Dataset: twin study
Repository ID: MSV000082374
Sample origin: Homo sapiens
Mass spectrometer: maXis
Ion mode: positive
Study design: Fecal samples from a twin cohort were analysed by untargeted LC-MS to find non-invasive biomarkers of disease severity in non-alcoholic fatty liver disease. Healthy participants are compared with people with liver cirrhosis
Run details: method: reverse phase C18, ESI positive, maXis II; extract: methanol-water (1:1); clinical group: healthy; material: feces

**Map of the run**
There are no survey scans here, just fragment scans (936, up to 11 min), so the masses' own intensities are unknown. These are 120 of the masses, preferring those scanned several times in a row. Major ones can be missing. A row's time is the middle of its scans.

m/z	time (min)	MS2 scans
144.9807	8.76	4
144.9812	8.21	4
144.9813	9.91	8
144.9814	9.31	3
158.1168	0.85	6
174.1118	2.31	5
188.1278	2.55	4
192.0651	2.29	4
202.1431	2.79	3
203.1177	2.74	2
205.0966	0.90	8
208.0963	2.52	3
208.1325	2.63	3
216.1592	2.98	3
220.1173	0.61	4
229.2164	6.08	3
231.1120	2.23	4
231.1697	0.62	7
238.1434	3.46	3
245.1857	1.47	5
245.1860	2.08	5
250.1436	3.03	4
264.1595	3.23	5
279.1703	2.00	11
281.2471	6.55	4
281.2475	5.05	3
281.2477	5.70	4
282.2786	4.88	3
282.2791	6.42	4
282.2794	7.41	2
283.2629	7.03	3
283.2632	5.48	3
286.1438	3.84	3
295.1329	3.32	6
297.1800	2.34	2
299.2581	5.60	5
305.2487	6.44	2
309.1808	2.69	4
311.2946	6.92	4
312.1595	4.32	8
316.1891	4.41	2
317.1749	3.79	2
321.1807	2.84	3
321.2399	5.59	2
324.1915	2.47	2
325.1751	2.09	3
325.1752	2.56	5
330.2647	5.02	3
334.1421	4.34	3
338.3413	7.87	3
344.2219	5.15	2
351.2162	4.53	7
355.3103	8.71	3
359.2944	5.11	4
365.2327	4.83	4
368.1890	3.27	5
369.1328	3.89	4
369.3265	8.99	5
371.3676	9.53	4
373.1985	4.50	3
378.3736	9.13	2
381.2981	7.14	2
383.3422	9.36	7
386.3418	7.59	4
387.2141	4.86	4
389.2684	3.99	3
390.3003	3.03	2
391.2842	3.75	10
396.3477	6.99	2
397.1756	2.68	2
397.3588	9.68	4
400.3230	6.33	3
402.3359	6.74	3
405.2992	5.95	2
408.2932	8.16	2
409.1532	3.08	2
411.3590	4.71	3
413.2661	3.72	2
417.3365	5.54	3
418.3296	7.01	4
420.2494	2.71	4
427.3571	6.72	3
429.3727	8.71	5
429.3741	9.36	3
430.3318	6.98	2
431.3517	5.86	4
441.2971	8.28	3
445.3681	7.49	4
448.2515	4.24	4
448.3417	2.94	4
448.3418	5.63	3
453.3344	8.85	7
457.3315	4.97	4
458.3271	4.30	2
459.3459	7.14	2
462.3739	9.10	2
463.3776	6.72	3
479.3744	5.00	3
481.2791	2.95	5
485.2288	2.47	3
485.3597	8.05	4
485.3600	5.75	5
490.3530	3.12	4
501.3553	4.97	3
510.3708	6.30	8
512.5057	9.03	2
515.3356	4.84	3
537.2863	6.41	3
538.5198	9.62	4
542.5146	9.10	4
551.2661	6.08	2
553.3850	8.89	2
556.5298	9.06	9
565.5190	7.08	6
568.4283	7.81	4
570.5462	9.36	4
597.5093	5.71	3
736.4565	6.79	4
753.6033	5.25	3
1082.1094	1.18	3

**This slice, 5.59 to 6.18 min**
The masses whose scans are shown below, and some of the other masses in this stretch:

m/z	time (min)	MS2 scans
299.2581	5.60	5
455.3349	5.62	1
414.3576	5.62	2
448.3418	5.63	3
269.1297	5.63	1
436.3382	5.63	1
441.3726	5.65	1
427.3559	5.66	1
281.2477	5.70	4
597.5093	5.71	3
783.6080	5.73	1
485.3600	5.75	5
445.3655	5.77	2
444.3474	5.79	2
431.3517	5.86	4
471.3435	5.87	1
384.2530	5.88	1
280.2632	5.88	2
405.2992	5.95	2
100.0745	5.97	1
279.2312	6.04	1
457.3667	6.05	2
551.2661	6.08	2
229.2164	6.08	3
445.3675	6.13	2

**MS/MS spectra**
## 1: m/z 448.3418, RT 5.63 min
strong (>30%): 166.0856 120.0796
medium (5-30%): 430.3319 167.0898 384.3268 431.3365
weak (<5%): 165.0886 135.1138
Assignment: Composition C27H46NO4+; not identified further. Estimated probability 1.00. Class: Carboxylic acids and derivatives.
Peaks: 120.0796 = C8H10N+ | 166.0856 = C9H12NO2+ | 384.3268 = C26H42NO+ (CH2O2 + H2O lost) | 430.3319 = C27H44NO3+ (H2O lost)

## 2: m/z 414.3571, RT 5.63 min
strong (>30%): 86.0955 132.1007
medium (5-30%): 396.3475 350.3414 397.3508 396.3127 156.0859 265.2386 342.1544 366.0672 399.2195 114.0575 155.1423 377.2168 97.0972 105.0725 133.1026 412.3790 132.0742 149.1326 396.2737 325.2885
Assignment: Composition C24H48NO4+; not identified further. Estimated probability 1.00.
Peaks: 86.0955 = C5H12N+ | 132.1007 = C6H14NO2+ | 149.1326 = C11H17+ | 155.1423 = C10H19O+ | 325.2885 = C24H37+ | 350.3414 = C23H44NO+ (CH2O2 + H2O lost) | 396.3475 = C24H46NO3+ (H2O lost)

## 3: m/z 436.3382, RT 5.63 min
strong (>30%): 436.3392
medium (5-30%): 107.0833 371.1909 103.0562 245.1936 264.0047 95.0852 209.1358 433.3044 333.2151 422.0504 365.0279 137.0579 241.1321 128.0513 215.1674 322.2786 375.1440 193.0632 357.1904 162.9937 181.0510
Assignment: Composition C24H47NNaO4+; not identified further. Another ion of the same compound would help confirm this.

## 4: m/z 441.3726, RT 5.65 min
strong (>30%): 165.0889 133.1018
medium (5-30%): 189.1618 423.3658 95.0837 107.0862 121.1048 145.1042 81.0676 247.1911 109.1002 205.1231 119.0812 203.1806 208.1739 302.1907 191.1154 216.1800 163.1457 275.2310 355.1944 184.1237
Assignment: Composition C30H49O2+; not identified further. Much of the strong signal is not assigned to this ion.

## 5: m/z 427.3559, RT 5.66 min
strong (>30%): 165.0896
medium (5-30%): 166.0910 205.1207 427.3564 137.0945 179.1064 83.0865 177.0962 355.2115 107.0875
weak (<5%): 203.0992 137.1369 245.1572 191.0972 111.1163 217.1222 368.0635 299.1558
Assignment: Ion C29H47O2+, likely [M+H]+ of C29H46O2; structure open. This scan alone may not settle the call. Estimated probability 0.75.
Peaks: 165.0896 = C10H13O2+ | 179.1064 = C11H15O2+ | 205.1207 = C13H17O2+ | 427.3564 = C29H47O2+ precursor
Candidates for C29H46O2 [M+H]+, with the chance of each: 12% CC(C)=CCCC(C)=CCCC(C)CCCC1(C)CCc2c(C)c(O)c(C)c(C)c2O1 | 5% Cc1c(C)c2c(c(C)c1O)CCC(C)(CCCC(C)CC=CC(C)C=CCC(C)C)O2 | 83% something else

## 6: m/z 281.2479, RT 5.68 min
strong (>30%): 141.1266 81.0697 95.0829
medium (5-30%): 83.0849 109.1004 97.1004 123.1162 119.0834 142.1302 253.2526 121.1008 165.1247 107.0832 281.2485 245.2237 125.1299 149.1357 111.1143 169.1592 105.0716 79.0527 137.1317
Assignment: Composition C18H33O2+; not identified further. Estimated probability 1.00.
Peaks: 81.0697 = C6H9+ | 83.0849 = C6H11+ | 97.1004 = C7H13+ | 109.1004 = C8H13+ | 121.1008 = C9H13+ | 123.1162 = C9H15+ | 137.1317 = C10H17+ | 141.1266 = C9H17O+ | 169.1592 = C11H21O+ | 253.2526 = C17H33O+ (CO lost) | 281.2485 = C18H33O2+ precursor

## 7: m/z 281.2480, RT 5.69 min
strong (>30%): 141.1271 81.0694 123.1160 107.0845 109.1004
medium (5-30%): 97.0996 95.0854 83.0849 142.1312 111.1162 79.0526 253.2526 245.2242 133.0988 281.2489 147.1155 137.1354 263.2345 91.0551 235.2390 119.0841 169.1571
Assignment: Composition C18H33O2+; not identified further. Estimated probability 1.00.
Peaks: 81.0694 = C6H9+ | 83.0849 = C6H11+ | 95.0854 = C7H11+ | 107.0845 = C8H11+ | 109.1004 = C8H13+ | 111.1162 = C8H15+ | 119.0841 = C9H11+ | 123.1160 = C9H15+ | 141.1271 = C9H17O+ | 147.1155 = C11H15+ | 169.1571 = C11H21O+ | 245.2242 = C18H29+ (2 H2O lost) | 253.2526 = C17H33O+ (CO lost) | 263.2345 = C18H31O+ (H2O lost) | 281.2489 = C18H33O2+ precursor

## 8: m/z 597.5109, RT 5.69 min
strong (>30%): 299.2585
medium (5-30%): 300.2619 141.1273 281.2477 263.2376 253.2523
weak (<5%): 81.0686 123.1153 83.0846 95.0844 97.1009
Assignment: Composition C36H69O6+; not identified further. Estimated probability 1.00.
Peaks: 81.0686 = C6H9+ | 123.1153 = C9H15+ | 141.1273 = C9H17O+ | 253.2523 = C17H33O+ | 263.2376 = C18H31O+ | 281.2477 = C18H33O2+ | 299.2585 = C18H35O3+

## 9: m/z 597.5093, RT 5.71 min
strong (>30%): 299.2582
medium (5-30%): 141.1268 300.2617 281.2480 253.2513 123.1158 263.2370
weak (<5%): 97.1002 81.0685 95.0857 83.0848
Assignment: Composition C36H69O6+; not identified further. Estimated probability 1.00.
Peaks: 97.1002 = C7H13+ | 123.1158 = C9H15+ | 141.1268 = C9H17O+ | 253.2513 = C17H33O+ | 263.2370 = C18H31O+ | 281.2480 = C18H33O2+ | 299.2582 = C18H35O3+

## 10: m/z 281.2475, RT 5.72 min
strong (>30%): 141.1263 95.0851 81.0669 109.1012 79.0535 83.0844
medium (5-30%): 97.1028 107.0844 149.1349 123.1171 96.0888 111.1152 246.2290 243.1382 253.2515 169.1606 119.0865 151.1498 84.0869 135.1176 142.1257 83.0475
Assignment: Composition C18H33O2+; not identified further.

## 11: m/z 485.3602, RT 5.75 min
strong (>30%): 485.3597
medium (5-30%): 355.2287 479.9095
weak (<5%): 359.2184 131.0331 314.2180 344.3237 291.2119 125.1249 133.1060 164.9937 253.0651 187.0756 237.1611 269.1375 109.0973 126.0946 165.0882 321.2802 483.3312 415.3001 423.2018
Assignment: Best ion formula, uncertain: C29H50NaO4+. Another ion of the same compound would help confirm this.

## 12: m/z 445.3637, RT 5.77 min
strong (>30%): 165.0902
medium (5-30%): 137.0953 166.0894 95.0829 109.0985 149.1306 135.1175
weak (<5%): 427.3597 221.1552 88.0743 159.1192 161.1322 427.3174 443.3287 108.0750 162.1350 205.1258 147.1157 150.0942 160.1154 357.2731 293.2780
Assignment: Ion C29H49O3+, likely [M+H]+ of C29H48O3; structure open. This scan alone may not settle the call. Estimated probability 0.81.
Peaks: 137.0953 = C9H13O+ | 161.1322 = C12H17+ | 165.0902 = C10H13O2+
Candidates for C29H48O3 [M+H]+, with the chance of each: 7% Cc1c(C)c2c(c(C)c1O)CCC(C)(CCCC(C)CCCC(C)CCCC(C)C=O)O2 (in silico) | 3% Cc1c(C)c2c(c(C)c1O)CCC(C)(CCCC(C)CCCC(C)CCCC1(C)CO1)O2 (in silico) | 3% Cc1c(C)c2c(c(C)c1O)CC(=O)C(C)(CCCC(C)CCCC(C)CCCC(C)C)O2 | 87% something else

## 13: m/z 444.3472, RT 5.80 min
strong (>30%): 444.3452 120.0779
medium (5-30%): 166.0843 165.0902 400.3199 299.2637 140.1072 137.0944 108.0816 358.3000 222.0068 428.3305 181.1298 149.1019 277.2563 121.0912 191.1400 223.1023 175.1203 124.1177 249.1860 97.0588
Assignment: Best ion formula, uncertain: C28H46NO3+. This scan alone may not settle the call.

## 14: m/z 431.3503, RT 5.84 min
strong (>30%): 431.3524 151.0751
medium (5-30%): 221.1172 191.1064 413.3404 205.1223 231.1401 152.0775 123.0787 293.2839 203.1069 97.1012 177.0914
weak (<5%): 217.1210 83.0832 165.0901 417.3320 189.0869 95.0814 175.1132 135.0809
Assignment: Ion C28H47O3+, likely [M+H]+ of C28H46O3; structure open. Estimated probability 0.84.
Peaks: 97.1012 = C7H13+ | 151.0751 = C9H11O2+ | 165.0901 = C10H13O2+ | 177.0914 = C11H13O2+ | 191.1064 = C12H15O2+ | 203.1069 = C13H15O2+ | 205.1223 = C13H17O2+ | 217.1210 = C14H17O2+ | 221.1172 = C13H17O3+ | 293.2839 = C20H37O+ | 413.3404 = C28H45O2+ (H2O lost) | 431.3524 = C28H47O3+ precursor
Candidates for C28H46O3 [M+H]+, with the chance of each: 8% Cc1c(O)cc2c(c1C)OC(C)(C(=O)CCC(C)CCCC(C)CCCC(C)C)CC2 (in silico) | 4% Cc1c(O)cc2c(c1C)OC(C)(CCCC(C)CCCC(C)CCCC(C)C)CC2=O | 88% something else

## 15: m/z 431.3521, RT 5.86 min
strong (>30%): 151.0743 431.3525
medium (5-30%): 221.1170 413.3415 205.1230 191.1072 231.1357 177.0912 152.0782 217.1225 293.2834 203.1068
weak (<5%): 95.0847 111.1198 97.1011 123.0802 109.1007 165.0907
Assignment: Composition C28H47O3+; not identified further. Estimated probability 1.00. Class: Prenol lipids.
Peaks: 95.0847 = C7H11+ | 151.0743 = C9H11O2+ | 177.0912 = C11H13O2+ | 191.1072 = C12H15O2+ | 203.1068 = C13H15O2+ | 205.1230 = C13H17O2+ | 217.1225 = C14H17O2+ | 221.1170 = C13H17O3+ | 231.1357 = C15H19O2+ | 293.2834 = C20H37O+ | 413.3415 = C28H45O2+ (H2O lost) | 431.3525 = C28H47O3+ precursor

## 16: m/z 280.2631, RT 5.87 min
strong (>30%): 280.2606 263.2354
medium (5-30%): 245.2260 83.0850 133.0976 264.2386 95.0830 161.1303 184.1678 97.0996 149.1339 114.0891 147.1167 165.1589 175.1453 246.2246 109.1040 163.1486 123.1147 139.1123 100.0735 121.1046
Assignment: Tentatively the lipid FA 18:2 amide (C18H33NO, [M+H]+).

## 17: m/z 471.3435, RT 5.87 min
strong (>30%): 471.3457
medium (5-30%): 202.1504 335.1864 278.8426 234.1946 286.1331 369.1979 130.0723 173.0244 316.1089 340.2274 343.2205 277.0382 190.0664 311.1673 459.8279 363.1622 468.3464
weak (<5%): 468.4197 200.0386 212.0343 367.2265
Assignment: Best ion formula, uncertain: C30H47O4+. This scan alone may not settle the call.

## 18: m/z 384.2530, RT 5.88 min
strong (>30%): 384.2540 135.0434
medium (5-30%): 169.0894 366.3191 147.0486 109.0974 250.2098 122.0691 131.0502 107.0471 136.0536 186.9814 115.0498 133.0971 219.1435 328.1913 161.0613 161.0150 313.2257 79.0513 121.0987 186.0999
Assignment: Composition C24H34NO3+; not identified further. This scan alone may not settle the call.

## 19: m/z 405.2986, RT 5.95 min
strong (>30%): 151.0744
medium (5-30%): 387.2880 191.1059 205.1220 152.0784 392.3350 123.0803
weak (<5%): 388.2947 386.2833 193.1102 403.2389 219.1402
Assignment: Composition C25H41O4+; not identified further. Estimated probability 1.00.
Peaks: 123.0803 = C8H11O+ | 151.0744 = C9H11O2+ | 191.1059 = C12H15O2+ | 205.1220 = C13H17O2+ | 387.2880 = C25H39O3+ (H2O lost)

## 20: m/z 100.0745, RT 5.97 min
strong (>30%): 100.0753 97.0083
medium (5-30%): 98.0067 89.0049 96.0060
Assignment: Best ion formula, uncertain: C5H10NO+.

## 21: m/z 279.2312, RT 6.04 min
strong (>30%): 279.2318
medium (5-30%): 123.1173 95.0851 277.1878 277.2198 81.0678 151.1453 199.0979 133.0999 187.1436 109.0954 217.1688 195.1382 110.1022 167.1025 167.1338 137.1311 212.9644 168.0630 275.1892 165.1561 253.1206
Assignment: Composition C18H31O2+; not identified further.

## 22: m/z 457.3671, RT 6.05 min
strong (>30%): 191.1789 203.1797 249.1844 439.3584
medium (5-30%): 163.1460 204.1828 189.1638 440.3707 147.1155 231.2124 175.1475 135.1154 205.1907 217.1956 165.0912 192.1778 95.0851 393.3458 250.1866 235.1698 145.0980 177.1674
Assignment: Composition C30H49O3+; not identified further. Estimated probability 1.00.
Peaks: 95.0851 = C7H11+ | 135.1154 = C10H15+ | 147.1155 = C11H15+ | 165.0912 = C10H13O2+ | 175.1475 = C13H19+ | 189.1638 = C14H21+ | 191.1789 = C14H23+ | 203.1797 = C15H23+ | 217.1956 = C16H25+ | 235.1698 = C15H23O2+ | 249.1844 = C16H25O2+ | 439.3584 = C30H47O2+ (H2O lost)

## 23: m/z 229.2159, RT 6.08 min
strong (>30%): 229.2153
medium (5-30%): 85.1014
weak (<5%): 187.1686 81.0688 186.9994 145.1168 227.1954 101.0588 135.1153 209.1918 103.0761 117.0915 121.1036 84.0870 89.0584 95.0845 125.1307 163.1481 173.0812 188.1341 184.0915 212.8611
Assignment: Ion C14H29O2+, likely [M+H]+ of C14H28O2; structure open.

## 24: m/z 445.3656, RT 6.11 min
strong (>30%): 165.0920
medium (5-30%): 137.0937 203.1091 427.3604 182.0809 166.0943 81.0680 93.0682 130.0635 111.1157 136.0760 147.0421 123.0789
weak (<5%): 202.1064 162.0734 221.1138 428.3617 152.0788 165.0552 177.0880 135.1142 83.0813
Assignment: Best ion formula, uncertain: C29H49O3+. This scan alone may not settle the call.

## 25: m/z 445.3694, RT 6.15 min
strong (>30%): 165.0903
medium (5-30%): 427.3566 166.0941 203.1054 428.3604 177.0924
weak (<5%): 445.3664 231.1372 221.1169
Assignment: Composition C29H49O3+; not identified further. Estimated probability 0.99. Class: Prenol lipids.
Peaks: 165.0903 = C10H13O2+ | 203.1054 = C13H15O2+ | 427.3566 = C29H47O2+ (H2O lost) | 445.3664 = C29H49O3+ precursor
Candidates for C29H48O3 [M+H]+, with the chance of each: 21% Cc1c(C)c2c(c(C)c1O)CC(=O)C(C)(CCCC(C)CCCC(C)CCCC(C)C)O2 | 3% Cc1c(C)c2c(c(C)c1O)CCC(C=O)(CCCC(C)CCCC(C)CCCC(C)C)O2 (in silico) | 76% something else

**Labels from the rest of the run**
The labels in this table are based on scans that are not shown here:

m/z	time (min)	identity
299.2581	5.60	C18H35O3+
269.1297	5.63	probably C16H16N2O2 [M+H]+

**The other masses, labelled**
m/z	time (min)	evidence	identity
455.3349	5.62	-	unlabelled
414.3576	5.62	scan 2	C24H48NO4+
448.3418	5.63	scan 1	C27H46NO4+
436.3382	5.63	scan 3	probably C24H47NNaO4+
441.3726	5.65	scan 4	probably C30H49O2+ (the spectrum may be mixed)
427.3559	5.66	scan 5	probably C29H46O2 [M+H]+
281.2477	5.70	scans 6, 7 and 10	C18H33O2+
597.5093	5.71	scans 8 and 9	C36H69O6+
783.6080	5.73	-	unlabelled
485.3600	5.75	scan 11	tentatively C29H50NaO4+
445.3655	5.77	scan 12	probably C29H48O3 [M+H]+
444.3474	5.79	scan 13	tentatively C28H46NO3+
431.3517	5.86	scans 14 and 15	probably C28H46O3 [M+H]+
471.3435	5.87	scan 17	tentatively C30H47O4+
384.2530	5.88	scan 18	probably C24H34NO3+
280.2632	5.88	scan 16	tentatively FA 18:2 amide, C18H33NO [M+H]+
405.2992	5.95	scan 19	C25H41O4+
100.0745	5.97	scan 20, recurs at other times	tentatively C5H10NO+ (perhaps background, or a peak's tail)
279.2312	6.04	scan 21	probably C18H31O2+
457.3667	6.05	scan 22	C30H49O3+
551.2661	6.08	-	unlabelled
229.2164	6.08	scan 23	probably C14H28O2 [M+H]+
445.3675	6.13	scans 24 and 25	tentatively C29H49O3+